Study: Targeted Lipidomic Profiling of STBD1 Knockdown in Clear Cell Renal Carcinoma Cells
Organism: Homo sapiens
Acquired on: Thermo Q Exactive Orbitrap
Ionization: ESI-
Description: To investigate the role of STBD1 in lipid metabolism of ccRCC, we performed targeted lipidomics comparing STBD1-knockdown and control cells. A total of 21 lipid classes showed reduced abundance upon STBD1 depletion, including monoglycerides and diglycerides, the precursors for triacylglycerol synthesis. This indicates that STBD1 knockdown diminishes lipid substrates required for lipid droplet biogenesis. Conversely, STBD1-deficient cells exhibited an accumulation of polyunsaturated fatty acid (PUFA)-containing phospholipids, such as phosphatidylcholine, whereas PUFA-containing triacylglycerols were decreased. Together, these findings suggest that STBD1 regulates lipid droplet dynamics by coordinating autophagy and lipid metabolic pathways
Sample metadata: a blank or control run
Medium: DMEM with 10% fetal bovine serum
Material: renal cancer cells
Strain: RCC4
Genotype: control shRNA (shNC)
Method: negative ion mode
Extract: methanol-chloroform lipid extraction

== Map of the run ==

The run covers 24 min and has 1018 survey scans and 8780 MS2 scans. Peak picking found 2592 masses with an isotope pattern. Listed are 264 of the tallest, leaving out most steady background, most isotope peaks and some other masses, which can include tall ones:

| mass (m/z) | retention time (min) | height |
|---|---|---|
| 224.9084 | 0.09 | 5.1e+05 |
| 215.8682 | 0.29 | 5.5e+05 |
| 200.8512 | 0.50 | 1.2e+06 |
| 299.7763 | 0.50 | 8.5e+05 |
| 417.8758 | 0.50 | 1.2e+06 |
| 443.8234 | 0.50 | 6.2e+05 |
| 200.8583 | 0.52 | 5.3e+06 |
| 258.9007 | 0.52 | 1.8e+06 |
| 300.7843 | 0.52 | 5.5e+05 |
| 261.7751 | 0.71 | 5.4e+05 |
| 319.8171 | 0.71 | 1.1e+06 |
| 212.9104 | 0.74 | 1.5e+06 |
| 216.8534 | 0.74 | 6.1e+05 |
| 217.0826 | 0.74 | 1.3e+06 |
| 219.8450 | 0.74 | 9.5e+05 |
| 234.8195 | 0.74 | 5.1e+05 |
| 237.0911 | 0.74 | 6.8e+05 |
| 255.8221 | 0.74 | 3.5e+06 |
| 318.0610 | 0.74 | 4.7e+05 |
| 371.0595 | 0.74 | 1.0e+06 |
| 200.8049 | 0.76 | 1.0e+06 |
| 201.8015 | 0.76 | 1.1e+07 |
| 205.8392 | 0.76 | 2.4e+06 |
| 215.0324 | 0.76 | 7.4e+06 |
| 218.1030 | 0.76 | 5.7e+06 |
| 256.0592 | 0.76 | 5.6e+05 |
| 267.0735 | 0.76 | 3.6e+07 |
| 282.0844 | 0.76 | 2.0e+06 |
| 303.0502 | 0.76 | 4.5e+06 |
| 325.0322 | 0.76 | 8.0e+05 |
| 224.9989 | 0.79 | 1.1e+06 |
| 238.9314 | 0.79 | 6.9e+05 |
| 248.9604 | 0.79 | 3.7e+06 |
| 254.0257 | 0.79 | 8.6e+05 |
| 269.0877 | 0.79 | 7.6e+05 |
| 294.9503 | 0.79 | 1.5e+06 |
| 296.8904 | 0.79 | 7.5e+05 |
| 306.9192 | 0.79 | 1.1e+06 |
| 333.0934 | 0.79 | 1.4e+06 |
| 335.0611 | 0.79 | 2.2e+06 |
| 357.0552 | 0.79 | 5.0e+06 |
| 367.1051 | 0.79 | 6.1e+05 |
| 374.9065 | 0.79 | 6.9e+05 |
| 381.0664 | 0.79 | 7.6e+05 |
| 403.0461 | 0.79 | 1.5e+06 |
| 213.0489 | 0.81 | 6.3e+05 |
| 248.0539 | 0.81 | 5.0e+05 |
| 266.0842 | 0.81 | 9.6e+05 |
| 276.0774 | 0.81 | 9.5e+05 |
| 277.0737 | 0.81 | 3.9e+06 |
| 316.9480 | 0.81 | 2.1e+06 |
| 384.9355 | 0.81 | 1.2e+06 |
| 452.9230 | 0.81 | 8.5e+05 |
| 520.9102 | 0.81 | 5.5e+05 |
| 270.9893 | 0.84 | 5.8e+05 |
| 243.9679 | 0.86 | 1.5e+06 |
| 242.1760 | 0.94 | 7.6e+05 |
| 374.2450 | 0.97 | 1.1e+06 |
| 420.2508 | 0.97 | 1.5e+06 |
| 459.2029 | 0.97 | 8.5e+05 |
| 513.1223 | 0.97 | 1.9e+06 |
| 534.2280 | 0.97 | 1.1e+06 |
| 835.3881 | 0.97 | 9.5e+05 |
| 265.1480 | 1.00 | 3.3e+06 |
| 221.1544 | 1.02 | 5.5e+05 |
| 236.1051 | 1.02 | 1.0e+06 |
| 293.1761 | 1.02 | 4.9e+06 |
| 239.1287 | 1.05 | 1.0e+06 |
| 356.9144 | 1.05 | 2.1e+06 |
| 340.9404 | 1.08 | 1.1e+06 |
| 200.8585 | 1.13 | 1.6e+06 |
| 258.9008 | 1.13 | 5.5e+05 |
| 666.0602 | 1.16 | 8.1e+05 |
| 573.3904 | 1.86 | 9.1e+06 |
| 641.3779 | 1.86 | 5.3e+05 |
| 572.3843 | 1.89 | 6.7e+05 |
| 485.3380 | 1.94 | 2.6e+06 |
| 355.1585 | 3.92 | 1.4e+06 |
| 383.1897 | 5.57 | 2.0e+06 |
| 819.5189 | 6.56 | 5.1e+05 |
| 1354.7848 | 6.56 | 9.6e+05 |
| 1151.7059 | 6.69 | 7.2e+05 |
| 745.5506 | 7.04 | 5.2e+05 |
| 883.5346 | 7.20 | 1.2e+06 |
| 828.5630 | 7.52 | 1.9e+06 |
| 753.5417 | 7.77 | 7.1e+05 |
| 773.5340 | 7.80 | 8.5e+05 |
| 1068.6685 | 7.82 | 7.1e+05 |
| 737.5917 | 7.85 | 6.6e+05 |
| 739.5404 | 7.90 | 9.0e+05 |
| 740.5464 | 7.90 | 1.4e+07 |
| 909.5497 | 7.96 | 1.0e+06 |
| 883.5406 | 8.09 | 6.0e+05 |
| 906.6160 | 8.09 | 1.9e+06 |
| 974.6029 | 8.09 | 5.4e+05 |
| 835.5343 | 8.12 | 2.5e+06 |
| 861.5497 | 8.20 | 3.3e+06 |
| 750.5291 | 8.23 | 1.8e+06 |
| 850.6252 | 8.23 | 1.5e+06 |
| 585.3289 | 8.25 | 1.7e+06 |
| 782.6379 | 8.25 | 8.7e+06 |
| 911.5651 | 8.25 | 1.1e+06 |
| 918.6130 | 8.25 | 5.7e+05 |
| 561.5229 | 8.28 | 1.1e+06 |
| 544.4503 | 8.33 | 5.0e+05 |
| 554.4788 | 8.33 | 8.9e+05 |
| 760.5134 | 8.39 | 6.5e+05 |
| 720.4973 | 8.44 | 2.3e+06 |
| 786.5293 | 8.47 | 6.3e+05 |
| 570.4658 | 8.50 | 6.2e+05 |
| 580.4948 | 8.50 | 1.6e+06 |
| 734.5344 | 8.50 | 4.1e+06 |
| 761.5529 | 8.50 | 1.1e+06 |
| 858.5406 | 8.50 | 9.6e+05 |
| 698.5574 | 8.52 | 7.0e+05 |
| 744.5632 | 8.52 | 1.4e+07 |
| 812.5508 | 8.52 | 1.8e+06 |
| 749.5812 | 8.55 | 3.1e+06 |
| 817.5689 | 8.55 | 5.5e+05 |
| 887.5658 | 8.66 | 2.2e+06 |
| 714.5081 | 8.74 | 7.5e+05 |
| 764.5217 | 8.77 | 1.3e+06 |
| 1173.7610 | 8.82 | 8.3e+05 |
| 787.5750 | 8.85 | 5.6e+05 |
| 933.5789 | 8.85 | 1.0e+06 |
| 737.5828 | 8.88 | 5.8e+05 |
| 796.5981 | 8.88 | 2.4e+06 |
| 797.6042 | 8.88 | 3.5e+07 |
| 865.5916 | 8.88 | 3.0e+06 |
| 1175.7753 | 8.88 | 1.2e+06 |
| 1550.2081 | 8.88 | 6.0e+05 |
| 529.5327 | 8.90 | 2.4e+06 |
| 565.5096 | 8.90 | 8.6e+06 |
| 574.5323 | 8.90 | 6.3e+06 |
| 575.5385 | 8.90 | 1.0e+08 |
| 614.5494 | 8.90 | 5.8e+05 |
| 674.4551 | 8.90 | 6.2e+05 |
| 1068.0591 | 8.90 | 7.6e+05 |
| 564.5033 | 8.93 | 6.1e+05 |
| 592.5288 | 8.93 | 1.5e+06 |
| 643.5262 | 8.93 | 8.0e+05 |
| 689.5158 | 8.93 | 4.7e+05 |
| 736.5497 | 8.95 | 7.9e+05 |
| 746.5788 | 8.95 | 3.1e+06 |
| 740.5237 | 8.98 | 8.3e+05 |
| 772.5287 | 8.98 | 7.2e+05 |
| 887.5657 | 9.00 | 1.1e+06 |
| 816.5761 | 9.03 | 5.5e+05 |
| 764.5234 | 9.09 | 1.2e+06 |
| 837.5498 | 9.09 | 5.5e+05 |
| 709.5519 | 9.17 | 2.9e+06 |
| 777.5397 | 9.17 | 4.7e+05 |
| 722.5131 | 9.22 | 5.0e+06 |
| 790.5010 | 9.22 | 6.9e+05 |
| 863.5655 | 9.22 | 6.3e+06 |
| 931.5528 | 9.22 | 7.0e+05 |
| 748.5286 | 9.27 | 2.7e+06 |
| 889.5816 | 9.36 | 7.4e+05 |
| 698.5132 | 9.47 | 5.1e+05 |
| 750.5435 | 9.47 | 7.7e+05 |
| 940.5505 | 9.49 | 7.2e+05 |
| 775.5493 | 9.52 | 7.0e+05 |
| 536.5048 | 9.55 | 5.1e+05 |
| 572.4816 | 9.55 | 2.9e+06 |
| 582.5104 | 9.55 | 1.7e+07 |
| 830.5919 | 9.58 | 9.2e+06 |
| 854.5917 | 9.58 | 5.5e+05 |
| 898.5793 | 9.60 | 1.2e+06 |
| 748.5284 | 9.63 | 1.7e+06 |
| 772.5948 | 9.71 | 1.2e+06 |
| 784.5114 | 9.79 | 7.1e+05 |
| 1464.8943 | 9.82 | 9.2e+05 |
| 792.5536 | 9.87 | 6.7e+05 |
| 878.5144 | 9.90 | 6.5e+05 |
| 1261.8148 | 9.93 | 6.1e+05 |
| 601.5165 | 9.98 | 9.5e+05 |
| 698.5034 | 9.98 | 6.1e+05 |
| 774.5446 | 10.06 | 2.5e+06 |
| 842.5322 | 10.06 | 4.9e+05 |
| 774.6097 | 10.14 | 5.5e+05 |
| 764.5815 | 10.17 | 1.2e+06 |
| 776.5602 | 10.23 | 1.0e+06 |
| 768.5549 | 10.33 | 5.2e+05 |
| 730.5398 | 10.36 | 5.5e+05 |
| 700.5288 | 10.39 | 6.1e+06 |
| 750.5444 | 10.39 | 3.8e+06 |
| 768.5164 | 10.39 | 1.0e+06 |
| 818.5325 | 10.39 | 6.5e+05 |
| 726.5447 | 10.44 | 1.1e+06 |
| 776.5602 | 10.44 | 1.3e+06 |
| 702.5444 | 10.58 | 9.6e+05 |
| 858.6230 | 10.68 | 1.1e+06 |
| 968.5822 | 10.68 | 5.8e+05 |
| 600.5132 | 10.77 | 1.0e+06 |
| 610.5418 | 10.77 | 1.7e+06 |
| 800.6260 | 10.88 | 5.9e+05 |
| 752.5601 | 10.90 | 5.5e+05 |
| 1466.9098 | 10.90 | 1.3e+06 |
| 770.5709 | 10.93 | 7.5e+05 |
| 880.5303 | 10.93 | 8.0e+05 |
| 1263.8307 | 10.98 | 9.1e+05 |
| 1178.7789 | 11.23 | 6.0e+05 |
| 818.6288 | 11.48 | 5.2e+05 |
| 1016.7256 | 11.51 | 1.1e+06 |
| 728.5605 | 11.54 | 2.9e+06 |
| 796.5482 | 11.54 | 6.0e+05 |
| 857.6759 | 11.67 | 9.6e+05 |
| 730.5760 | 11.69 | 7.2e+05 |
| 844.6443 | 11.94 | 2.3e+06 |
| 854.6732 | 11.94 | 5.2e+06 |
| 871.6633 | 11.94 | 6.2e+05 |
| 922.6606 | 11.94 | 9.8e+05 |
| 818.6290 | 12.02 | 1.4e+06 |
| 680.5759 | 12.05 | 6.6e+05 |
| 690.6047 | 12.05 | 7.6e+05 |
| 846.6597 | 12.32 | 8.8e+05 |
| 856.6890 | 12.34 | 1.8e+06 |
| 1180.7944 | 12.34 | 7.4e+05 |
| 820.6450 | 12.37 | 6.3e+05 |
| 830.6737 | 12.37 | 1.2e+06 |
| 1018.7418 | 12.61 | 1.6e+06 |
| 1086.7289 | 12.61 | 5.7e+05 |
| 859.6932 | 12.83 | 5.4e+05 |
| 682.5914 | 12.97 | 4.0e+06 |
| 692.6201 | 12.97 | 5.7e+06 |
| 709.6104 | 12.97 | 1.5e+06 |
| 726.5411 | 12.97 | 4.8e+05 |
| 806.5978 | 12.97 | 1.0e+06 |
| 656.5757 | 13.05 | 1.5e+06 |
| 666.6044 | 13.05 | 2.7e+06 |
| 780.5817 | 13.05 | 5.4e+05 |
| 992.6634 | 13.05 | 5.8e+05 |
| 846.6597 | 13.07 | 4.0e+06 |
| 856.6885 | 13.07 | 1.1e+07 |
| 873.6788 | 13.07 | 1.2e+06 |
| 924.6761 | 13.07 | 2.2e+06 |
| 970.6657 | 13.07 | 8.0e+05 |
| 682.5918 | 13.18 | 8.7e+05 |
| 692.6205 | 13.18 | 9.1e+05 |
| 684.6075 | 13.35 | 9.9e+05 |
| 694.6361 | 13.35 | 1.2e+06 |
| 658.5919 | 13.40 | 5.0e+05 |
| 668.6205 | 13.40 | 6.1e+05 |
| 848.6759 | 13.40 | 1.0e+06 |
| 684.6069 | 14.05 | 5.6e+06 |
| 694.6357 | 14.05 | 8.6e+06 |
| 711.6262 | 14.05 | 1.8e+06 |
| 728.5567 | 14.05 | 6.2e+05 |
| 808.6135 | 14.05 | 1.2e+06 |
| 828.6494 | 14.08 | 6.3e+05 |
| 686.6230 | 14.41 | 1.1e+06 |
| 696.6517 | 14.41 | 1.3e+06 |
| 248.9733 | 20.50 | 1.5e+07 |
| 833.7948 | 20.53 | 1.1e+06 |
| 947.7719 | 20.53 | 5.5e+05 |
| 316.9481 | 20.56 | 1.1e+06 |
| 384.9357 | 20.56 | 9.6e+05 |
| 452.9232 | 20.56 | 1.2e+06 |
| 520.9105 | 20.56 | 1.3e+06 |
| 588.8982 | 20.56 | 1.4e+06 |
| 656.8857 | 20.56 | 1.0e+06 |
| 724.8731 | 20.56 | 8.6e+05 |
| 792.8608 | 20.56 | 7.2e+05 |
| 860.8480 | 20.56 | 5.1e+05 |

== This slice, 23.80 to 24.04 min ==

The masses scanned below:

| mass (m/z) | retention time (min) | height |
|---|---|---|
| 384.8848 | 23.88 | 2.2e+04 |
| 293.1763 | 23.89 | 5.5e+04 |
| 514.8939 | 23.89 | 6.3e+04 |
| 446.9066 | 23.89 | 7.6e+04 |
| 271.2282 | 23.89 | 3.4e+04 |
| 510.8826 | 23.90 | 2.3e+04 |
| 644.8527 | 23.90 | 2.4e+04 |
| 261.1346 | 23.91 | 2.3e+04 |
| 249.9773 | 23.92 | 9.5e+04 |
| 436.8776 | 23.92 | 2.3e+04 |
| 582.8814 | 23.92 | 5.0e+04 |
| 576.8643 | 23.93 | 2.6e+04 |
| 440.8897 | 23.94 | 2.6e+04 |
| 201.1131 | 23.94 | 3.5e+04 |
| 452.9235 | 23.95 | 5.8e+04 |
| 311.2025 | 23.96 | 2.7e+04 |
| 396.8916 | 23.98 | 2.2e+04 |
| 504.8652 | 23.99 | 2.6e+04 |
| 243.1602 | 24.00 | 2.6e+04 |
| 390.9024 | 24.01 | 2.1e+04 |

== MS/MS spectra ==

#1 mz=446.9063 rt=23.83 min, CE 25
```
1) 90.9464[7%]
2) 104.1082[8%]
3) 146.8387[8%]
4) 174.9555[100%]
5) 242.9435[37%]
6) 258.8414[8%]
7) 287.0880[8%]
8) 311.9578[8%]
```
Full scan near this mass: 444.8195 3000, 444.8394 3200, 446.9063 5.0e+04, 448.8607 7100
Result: Likely inorganic or metal-containing ion. Confidence 0.65.

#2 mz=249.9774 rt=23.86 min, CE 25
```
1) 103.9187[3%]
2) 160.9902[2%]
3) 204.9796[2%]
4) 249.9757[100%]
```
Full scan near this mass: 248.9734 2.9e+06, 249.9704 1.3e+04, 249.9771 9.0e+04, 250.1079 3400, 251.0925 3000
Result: Likely inorganic or metal-containing ion. A better scan would help confirm this. Confidence 0.78.

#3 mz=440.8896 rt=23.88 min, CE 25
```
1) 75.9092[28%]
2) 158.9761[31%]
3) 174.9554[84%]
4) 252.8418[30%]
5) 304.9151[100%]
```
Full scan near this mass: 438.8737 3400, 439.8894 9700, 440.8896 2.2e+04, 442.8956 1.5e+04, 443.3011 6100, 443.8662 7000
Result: Likely inorganic or metal-containing ion. Confidence 0.65.

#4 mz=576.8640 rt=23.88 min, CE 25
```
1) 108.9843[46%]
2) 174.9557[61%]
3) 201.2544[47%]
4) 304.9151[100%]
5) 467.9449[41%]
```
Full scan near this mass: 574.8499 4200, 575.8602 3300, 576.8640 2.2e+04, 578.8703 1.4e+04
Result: Likely inorganic or metal-containing ion. Confidence 0.65.

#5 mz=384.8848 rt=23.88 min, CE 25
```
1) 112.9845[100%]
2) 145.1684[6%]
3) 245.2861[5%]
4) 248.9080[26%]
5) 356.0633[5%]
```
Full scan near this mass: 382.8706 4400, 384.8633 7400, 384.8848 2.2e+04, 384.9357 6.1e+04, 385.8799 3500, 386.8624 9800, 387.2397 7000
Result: Likely inorganic or metal-containing ion. Confidence 0.65. The spectrum may be mixed.

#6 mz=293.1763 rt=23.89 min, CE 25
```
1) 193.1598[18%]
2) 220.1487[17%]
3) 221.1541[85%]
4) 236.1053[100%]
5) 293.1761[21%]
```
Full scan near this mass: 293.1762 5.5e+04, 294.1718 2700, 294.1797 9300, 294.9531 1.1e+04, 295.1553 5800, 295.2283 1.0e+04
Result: C17H25O4-; most likely C17H26O4 as [M-H]-. No structure assigned. Confidence 0.98.
Annotated peaks: 193.1598: C13H21O-; 221.1541: C14H21O2- (loss of C3H4O2); 236.1053: C13H16O4-•; 293.1761: C17H25O4- (precursor)
Candidates for C17H26O4 [M-H]-, with the chance of each: CC(C)(C)C1=CC(O)(CCC(=O)O)C=C(C(C)(C)C)C1=O: 0.37; CCOC(=O)C1=CC(O)(C(C)(C)C)C(=O)C(C(C)(C)C)=C1: 0.04; (3,5-ditert-butyl-4-hydroxyphenyl) 3-hydroxypropanoate, CC(C)(C)c1cc(OC(=O)CCO)cc(C(C)(C)C)c1O: 0.04; other: 0.55

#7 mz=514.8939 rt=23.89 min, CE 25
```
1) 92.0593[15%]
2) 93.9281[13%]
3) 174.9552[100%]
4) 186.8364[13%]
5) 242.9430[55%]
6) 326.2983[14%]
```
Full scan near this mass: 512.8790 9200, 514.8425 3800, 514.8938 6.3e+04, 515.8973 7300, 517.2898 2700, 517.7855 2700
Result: Likely inorganic or metal-containing ion. Confidence 0.65.

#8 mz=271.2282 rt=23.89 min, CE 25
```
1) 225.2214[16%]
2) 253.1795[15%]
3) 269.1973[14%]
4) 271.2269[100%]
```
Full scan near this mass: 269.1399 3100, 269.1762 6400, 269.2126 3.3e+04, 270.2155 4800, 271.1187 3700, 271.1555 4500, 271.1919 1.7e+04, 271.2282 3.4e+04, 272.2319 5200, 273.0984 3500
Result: The ion is C16H31O3-.

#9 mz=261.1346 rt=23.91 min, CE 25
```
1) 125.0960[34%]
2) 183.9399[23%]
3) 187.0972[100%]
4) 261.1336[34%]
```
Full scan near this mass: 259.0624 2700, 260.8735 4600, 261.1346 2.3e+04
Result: The ion is C12H21O6-. Confidence 0.91.
Annotated peaks: 187.0972: C9H15O4- (loss of C3H6O2); 261.1336: C12H21O6- (precursor)

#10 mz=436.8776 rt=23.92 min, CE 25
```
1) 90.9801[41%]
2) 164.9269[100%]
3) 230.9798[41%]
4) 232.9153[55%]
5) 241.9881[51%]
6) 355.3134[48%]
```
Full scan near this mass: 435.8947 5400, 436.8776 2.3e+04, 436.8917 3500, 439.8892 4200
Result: Likely inorganic or metal-containing ion. Confidence 0.65.

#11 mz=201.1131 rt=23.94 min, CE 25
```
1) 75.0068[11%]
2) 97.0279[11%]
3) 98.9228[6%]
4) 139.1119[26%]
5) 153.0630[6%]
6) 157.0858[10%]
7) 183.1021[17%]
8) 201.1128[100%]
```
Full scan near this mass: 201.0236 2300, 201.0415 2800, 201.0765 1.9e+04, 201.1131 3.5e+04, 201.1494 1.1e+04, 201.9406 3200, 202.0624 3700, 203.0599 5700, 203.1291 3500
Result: Best ion formula, uncertain: C10H17O4-.

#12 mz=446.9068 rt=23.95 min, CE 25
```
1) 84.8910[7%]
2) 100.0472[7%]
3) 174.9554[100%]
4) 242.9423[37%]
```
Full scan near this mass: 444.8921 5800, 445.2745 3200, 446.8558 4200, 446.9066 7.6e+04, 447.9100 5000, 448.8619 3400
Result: Likely inorganic or metal-containing ion. Confidence 0.65.

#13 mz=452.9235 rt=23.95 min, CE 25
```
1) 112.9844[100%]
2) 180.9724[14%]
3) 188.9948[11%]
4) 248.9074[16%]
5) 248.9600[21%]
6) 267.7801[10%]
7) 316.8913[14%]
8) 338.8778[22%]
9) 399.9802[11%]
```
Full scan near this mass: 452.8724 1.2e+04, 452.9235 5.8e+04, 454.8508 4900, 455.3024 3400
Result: Likely inorganic or metal-containing ion. Confidence 0.80.

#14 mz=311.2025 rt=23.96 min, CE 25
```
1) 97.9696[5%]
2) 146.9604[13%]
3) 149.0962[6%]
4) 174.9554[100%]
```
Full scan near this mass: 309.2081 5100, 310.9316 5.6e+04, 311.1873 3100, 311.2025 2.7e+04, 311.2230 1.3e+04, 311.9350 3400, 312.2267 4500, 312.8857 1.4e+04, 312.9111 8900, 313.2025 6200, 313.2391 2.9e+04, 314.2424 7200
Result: Best ion formula, uncertain: C21H27O2-. Much of the strong signal is not assigned to this ion. The spectrum may be mixed.

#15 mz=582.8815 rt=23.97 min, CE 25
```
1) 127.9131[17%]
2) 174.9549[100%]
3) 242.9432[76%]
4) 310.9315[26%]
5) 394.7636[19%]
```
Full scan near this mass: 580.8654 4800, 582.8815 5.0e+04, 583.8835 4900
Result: Likely inorganic or metal-containing ion. Confidence 0.65.

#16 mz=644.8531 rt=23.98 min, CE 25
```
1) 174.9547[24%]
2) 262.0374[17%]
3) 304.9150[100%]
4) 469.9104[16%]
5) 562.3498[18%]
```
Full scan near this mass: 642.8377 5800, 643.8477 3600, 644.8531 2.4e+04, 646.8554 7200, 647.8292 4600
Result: Likely inorganic or metal-containing ion. Confidence 0.65.

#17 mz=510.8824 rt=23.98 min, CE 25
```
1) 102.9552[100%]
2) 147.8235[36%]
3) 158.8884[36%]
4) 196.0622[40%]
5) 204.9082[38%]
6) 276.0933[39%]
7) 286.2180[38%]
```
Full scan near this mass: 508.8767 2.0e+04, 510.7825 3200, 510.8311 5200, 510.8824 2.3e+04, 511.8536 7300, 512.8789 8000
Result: Likely inorganic or metal-containing ion. Confidence 0.65.

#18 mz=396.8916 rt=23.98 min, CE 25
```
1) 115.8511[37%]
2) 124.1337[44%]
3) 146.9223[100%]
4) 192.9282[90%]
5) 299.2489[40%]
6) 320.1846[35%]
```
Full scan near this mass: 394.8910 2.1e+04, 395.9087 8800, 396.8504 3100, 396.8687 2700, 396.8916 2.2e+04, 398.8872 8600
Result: Likely inorganic or metal-containing ion. A better scan would help confirm this. Confidence 0.78.

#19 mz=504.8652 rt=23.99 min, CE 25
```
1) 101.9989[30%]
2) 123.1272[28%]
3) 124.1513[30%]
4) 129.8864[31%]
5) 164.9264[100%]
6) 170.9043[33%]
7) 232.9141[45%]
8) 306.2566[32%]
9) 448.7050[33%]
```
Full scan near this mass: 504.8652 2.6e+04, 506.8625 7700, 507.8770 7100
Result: Likely inorganic or metal-containing ion. Confidence 0.65.

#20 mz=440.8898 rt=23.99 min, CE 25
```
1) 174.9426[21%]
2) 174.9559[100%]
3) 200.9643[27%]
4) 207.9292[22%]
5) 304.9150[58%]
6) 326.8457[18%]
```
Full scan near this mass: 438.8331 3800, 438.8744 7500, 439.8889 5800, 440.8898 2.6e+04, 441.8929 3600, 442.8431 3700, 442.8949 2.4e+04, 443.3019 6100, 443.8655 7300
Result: Likely inorganic or metal-containing ion. Confidence 0.65.

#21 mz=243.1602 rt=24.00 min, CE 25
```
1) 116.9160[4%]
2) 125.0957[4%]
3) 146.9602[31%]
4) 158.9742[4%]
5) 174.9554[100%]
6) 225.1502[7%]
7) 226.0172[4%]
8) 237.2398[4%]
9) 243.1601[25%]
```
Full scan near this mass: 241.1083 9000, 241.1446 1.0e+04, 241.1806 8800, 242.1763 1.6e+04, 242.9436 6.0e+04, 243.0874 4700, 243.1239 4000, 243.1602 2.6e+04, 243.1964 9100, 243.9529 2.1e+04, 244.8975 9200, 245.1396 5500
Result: Best ion formula, uncertain: C13H23O4-. Much of the strong signal is not assigned to this ion. The spectrum may be mixed.

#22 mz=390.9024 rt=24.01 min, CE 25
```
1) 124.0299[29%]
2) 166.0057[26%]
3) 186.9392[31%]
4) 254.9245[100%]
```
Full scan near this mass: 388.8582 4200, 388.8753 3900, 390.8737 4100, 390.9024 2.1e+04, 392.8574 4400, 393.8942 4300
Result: Reads as salt cluster ion (C2H7N2O13Na2K2-). A better scan would help confirm this. Confidence 0.95.

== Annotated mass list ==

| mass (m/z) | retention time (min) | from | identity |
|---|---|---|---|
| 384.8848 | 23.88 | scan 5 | probably an inorganic or metal-containing ion |
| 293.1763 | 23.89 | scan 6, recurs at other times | probably C17H26O4 [M-H]- (perhaps background, or a peak's tail) |
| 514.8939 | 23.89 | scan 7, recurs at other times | probably an inorganic or metal-containing ion (perhaps background, or a peak's tail) |
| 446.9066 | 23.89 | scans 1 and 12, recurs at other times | probably an inorganic or metal-containing ion (perhaps background, or a peak's tail) |
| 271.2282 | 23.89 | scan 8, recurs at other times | probably C16H31O3- (perhaps background, or a peak's tail) |
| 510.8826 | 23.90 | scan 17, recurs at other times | probably an inorganic or metal-containing ion (perhaps background, or a peak's tail) |
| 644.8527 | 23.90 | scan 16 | probably an inorganic or metal-containing ion |
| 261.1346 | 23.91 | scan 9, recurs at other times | C12H21O6- (perhaps background, or a peak's tail) |
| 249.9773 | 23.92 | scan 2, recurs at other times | probably an inorganic or metal-containing ion (perhaps background, or a peak's tail) |
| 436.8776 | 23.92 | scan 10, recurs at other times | probably an inorganic or metal-containing ion (perhaps background, or a peak's tail) |
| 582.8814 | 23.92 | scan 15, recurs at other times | probably an inorganic or metal-containing ion (perhaps background, or a peak's tail) |
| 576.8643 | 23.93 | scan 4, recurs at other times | probably an inorganic or metal-containing ion (perhaps background, or a peak's tail) |
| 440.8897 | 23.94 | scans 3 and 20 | probably an inorganic or metal-containing ion |
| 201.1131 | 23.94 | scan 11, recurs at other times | tentatively C10H17O4- (perhaps background, or a peak's tail) |
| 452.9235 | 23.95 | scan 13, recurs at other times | probably an inorganic or metal-containing ion (perhaps background, or a peak's tail) |
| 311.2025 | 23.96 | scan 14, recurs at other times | tentatively C21H27O2- (the spectrum may be mixed) (perhaps background, or a peak's tail) |
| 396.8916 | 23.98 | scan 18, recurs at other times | probably an inorganic or metal-containing ion (perhaps background, or a peak's tail) |
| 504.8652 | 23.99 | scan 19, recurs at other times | probably an inorganic or metal-containing ion (perhaps background, or a peak's tail) |
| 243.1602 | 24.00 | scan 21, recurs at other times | tentatively C13H23O4- (the spectrum may be mixed) (perhaps background, or a peak's tail) |
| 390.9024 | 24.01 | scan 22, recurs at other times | probably a salt cluster ion (perhaps background, or a peak's tail) |